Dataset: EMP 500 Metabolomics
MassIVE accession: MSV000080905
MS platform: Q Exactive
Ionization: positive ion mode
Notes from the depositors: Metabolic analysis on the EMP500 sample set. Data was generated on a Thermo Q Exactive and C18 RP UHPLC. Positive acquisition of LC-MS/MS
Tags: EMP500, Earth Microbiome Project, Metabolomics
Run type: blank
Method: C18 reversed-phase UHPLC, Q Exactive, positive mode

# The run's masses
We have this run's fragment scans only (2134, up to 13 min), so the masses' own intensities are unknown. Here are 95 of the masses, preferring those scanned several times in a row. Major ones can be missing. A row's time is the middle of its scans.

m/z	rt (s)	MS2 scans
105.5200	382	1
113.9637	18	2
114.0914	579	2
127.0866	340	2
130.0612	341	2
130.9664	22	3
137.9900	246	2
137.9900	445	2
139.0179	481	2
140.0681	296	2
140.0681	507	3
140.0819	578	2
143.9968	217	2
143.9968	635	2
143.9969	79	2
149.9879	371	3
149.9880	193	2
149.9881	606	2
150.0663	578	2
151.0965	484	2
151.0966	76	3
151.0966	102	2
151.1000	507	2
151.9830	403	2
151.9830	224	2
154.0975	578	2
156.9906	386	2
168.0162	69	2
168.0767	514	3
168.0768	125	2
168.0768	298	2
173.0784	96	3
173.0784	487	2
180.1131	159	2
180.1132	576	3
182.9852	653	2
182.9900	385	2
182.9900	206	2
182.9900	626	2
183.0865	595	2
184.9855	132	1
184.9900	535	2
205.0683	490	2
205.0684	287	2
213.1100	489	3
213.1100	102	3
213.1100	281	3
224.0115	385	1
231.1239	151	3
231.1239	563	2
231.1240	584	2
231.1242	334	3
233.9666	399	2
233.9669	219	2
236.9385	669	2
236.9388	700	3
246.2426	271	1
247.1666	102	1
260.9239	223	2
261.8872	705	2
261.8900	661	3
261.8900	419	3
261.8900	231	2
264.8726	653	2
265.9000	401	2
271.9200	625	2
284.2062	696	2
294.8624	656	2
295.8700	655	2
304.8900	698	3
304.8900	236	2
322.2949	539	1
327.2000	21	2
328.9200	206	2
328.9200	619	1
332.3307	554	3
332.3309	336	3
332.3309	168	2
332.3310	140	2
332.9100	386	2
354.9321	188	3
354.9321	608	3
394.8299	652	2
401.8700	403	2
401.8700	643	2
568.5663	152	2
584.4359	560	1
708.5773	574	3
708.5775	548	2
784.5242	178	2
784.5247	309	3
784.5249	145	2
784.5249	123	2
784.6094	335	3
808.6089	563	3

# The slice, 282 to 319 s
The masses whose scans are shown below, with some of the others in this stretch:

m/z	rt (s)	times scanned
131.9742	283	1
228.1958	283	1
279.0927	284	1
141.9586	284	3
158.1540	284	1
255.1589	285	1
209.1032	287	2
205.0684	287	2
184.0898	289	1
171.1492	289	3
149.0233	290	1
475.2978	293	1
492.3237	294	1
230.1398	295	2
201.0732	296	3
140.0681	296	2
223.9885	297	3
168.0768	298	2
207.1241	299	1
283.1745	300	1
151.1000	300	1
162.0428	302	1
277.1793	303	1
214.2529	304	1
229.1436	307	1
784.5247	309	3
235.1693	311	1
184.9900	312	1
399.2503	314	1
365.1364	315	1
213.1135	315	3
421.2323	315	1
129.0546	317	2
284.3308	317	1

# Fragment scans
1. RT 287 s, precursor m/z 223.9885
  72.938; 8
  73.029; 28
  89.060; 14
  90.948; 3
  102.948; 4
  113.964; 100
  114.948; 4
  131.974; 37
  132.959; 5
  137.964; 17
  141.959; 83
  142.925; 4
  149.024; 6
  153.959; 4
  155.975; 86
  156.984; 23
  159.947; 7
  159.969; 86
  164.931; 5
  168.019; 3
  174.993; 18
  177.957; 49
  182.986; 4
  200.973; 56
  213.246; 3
Reads as inorganic or metal-containing ion. Confidence 0.80.

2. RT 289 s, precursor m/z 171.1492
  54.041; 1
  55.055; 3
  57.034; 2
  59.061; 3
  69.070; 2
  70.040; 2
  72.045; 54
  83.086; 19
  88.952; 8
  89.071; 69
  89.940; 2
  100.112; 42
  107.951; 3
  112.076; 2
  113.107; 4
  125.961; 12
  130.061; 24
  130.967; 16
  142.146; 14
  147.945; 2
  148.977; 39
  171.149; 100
C9H19N2O+; most likely C9H18N2O as [M+H]+. No structure assigned. Confidence 0.89.
Peaks:
  171.149 C9H19N2O+ (precursor)
  113.107 C6H13N2+ (loss of C3H6O)
  100.112 C6H14N+ (loss of C3H5NO)
  89.071 C3H9N2O+ (loss of C6H10)
  83.086 C6H11+ (loss of C3H8N2O)
  72.045 C3H6NO+ (loss of C6H13N)
  59.061 C2H7N2+ (loss of C7H12O)
Ranked candidates for C9H18N2O [M+H]+:
  3-Cyclohexyl-1,1-dimethylurea, CN(C)C(=O)NC1CCCCC1 (0.16)
  1-Cyclohexyl-3-ethylurea, CCNC(=O)NC1CCCCC1 (0.04)
  something else (0.80)

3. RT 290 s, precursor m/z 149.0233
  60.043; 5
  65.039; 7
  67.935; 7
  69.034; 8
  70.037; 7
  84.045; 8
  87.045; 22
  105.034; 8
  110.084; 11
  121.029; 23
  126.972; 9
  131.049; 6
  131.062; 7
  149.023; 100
Ion formula C8H5O3+; adduct and structure open.

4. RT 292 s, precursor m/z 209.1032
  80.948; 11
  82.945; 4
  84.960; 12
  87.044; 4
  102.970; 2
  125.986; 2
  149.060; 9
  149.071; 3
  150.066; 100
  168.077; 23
Tentative composition C9H13N4O2+. Another ion of the same compound would help confirm this. Confidence 0.69.
Peaks:
  168.077 C7H10N3O2+ (loss of C2H3N)
  150.066 C7H8N3O+ (loss of C2H5NO)
  87.044 C4H7O2+ (loss of C5H6N4)

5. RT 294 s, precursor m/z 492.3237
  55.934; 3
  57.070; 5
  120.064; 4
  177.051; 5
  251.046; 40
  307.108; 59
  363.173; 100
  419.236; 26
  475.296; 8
Tentatively bis(2,4-ditert-butylphenyl) hydrogen phosphate, CC(C)(C)c1ccc(OP(=O)(O)Oc2ccc(C(C)(C)C)cc2C(C)(C)C)c(C(C)(C)C)c1 (C28H43O4P, [M+NH4]+). Confidence 0.55. Class: Organic phosphoric acids and derivatives.
Peaks:
  419.236 C24H36O4P+ (loss of C4H11N)
  363.173 C20H28O4P+ (loss of C8H19N)
  57.070 C4H9+
Ranked candidates for C28H43O4P [M+NH4]+:
  bis(2,4-ditert-butylphenyl) hydrogen phosphate, CC(C)(C)c1ccc(OP(=O)(O)Oc2ccc(C(C)(C)C)cc2C(C)(C)C)c(C(C)(C)C)c1 (0.55)
  bis(2,6-ditert-butylphenyl) hydrogen phosphate, CC(C)(C)c1cccc(C(C)(C)C)c1OP(=O)(O)Oc1c(C(C)(C)C)cccc1C(C)(C)C (0.04)
  bis(3,5-ditert-butylphenyl) hydrogen phosphate, CC(C)(C)c1cc(OP(=O)(O)Oc2cc(C(C)(C)C)cc(C(C)(C)C)c2)cc(C(C)(C)C)c1 (0.03)
  something else (0.38)

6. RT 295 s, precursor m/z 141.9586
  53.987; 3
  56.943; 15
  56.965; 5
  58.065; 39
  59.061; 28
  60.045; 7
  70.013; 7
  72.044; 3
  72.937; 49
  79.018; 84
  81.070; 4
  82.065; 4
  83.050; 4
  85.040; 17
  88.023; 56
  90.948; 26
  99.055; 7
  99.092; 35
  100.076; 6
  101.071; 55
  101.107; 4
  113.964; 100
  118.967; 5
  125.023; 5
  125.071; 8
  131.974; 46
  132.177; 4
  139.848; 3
Reads as inorganic or metal-containing ion. A better scan would help confirm this. Confidence 0.78.

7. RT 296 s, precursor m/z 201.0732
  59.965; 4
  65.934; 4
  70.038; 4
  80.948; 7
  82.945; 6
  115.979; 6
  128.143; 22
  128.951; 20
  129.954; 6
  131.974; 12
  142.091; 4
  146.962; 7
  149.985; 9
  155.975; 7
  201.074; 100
Reads as inorganic or metal-containing ion. Confidence 0.80.

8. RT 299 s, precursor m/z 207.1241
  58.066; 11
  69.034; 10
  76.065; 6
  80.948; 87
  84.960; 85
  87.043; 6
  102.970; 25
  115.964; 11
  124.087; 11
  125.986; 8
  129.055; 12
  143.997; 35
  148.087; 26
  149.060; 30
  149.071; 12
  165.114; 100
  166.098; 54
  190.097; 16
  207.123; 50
Ion formula C10H15N4O+; adduct and structure open. Another ion of the same compound would help confirm this.

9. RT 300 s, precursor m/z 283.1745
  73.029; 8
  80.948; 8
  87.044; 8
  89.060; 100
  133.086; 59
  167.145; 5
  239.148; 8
Likely Hexaethylene glycol, OCCOCCOCCOCCOCCOCCO (C12H26O7, [M+H]+). Confidence 0.86. Class: Organooxygen compounds.
Peaks:
  239.148 C10H23O6+ (loss of C2H4O)
  133.086 C6H13O3+ from *CCOCCOCCO
  89.060 C4H9O2+ from *CCOCCO
  87.044 C4H7O2+
  73.029 C3H5O2+
Ranked candidates for C12H26O7 [M+H]+:
  Hexaethylene glycol, OCCOCCOCCOCCOCCOCCO (0.86)
  something else (0.14)

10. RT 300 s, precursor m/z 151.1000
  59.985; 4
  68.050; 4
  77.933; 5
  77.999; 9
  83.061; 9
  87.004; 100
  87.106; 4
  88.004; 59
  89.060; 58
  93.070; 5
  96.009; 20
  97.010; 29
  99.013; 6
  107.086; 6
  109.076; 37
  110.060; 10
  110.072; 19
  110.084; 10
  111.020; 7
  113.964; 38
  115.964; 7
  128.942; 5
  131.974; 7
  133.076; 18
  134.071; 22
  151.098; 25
By mass alone: 110.072 C5H8N3+, 110.060 C6H8NO+, 107.086 C8H11+, 93.070 C7H9+, 83.061 C4H7N2+.

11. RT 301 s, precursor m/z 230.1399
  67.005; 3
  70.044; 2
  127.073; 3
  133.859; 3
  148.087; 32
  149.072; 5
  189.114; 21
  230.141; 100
Tentative composition C12H16N5+. Confidence 0.66.
Peaks:
  230.141 C12H16N5+ (precursor)
  189.114 C10H13N4+ (loss of C2H3N)
  148.087 C8H10N3+ (loss of C4H6N2)

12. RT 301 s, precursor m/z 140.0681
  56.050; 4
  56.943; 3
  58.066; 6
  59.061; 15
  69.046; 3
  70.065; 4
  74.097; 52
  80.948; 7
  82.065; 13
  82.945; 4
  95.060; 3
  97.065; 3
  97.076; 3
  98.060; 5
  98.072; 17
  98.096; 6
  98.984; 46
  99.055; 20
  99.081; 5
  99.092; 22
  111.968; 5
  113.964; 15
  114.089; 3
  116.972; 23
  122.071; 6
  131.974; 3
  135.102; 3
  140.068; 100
By mass alone: 99.055 C4H7N2O+, 98.072 C4H8N3+, 98.060 C5H8NO+, 95.060 C5H7N2+, 70.065 C4H8N+.

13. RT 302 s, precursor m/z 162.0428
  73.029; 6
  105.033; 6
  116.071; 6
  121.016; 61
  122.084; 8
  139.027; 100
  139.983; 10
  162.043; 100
Probably not a sample metabolite as such: calcium adduct ion, CaC2H10N4O2+. Confidence 0.67.

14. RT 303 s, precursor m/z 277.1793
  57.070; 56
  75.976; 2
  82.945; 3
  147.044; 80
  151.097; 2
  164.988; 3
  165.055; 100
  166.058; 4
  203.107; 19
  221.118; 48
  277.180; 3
[M+H]+ of C17H24O3; a weak lead is 3,5-Di-tert-butyl-4-hydroxycinnamic acid, (E)-, CC(C)(C)c1cc(C=CC(=O)O)cc(C(C)(C)C)c1O or something close to it. Confidence 0.52.
Peaks:
  277.180 C17H25O3+ (precursor)
  221.118 C13H17O3+ (loss of C4H8)
  203.107 C13H15O2+ (loss of C4H10O)
  165.055 C9H9O3+ (loss of C8H16)
  147.044 C9H7O2+ (loss of C8H18O)
  57.070 C4H9+
Ranked candidates for C17H24O3 [M+H]+:
  3,5-Di-tert-butyl-4-hydroxycinnamic acid, (E)-, CC(C)(C)c1cc(C=CC(=O)O)cc(C(C)(C)C)c1O (0.41)
  6,8-ditert-butyl-2-hydroxy-2,3-dihydrochromen-4-one, CC(C)(C)c1cc2c(c(C(C)(C)C)c1)OC(O)CC2=O (0.04)
  something else (0.55)

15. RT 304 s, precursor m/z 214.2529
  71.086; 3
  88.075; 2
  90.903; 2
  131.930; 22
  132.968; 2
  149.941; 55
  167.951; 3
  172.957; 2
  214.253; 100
Tentative composition C14H32N+.

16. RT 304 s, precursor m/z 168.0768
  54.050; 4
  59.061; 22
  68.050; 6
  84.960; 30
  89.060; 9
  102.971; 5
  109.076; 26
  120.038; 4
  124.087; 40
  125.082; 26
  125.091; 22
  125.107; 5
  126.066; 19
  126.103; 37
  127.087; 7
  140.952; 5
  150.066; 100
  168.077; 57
Tentative composition C7H10N3O2+. Confidence 0.70.
Peaks:
  168.077 C7H10N3O2+ (precursor)
  150.066 C7H8N3O+ (loss of H2O)
  126.066 C5H8N3O+ (loss of C2H2O)
  124.087 C6H10N3+ (loss of CO2)
  109.076 C6H9N2+ (loss of CHNO2)
  68.050 C4H6N+ (loss of C3H4N2O2)
  59.061 C2H7N2+ (loss of C5H3NO2)

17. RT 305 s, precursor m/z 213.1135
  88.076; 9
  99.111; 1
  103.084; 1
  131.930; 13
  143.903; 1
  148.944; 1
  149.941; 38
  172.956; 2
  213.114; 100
Reads as inorganic or metal-containing ion. Confidence 0.80.

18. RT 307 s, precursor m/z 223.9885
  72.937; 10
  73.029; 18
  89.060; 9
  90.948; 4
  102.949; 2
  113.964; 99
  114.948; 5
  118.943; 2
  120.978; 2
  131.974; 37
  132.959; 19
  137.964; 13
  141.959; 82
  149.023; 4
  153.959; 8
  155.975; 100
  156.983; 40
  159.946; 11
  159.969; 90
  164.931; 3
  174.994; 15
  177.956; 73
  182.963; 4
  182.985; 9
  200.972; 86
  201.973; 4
Reads as inorganic or metal-containing ion. Confidence 0.80.

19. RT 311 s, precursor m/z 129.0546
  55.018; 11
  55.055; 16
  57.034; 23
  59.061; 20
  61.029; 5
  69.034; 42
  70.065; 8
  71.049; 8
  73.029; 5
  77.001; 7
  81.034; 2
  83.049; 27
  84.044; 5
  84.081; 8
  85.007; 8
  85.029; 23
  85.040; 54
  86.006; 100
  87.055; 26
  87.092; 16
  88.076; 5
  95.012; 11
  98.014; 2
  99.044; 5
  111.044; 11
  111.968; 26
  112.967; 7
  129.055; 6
Ion formula C6H9O3+; adduct and structure open. May be an in-source fragment. Some main peaks are unassigned, so the spectrum may be mixed.

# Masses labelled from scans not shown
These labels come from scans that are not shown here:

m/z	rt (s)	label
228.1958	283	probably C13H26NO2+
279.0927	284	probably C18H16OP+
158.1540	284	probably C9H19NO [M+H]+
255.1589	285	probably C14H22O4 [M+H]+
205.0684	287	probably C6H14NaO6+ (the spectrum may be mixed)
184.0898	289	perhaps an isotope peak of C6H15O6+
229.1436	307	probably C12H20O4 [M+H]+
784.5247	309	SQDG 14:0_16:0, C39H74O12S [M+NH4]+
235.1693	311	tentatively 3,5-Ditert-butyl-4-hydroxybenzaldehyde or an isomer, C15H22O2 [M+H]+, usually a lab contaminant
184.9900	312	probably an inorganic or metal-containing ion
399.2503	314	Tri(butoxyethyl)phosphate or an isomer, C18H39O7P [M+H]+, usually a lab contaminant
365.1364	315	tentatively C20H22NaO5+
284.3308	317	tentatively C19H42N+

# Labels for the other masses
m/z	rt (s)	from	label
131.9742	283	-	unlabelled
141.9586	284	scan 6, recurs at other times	probably an inorganic or metal-containing ion (perhaps background, or a peak's tail)
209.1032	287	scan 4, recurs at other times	tentatively C9H13N4O2+ (perhaps background, or a peak's tail)
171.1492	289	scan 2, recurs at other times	probably C9H18N2O [M+H]+ (perhaps background, or a peak's tail)
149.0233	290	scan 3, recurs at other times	probably C8H5O3+ (perhaps background, or a peak's tail)
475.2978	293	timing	probably [M+H]+ of the molecule that gives 492.3237 (C28H43O4P), usually a lab contaminant
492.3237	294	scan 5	tentatively bis(2,4-ditert-butylphenyl) hydrogen phosphate, C28H43O4P [M+NH4]+, usually a lab contaminant
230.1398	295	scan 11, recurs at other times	tentatively C12H16N5+ (perhaps background, or a peak's tail)
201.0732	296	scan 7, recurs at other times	probably an inorganic or metal-containing ion (perhaps background, or a peak's tail)
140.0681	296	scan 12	unlabelled
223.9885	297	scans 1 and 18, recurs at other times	probably an inorganic or metal-containing ion (perhaps background, or a peak's tail)
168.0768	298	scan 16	tentatively C7H10N3O2+
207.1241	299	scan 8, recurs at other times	probably C10H15N4O+ (perhaps background, or a peak's tail)
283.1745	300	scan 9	likely Hexaethylene glycol, C12H26O7 [M+H]+, usually a lab contaminant
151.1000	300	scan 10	unlabelled
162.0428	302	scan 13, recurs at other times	probably a calcium adduct ion (perhaps background, or a peak's tail)
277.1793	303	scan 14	tentatively 3,5-Di-tert-butyl-4-hydroxycinnamic acid, (E)- or an isomer, C17H24O3 [M+H]+, usually a lab contaminant
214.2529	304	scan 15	tentatively C14H32N+
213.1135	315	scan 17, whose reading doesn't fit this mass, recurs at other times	unlabelled (perhaps background, or a peak's tail)
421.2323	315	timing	probably [M+Na]+ of the molecule that gives 399.2503 (Tri(butoxyethyl)phosphate or an isomer), usually a lab contaminant
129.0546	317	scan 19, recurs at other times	probably C6H9O3+ (the spectrum may be mixed) (perhaps background, or a peak's tail)

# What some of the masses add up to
- At 294 s, 2 masses probably come from one molecule, tentatively bis(2,4-ditert-butylphenyl) hydrogen phosphate (C28H43O4P), usually a lab contaminant: 492.3237 [M+NH4]+ and 475.2978 [M+H]+.
- At 314 s, 2 masses probably come from one molecule, Tri(butoxyethyl)phosphate or an isomer (C18H39O7P), usually a lab contaminant: 399.2503 [M+H]+ and 421.2323 [M+Na]+.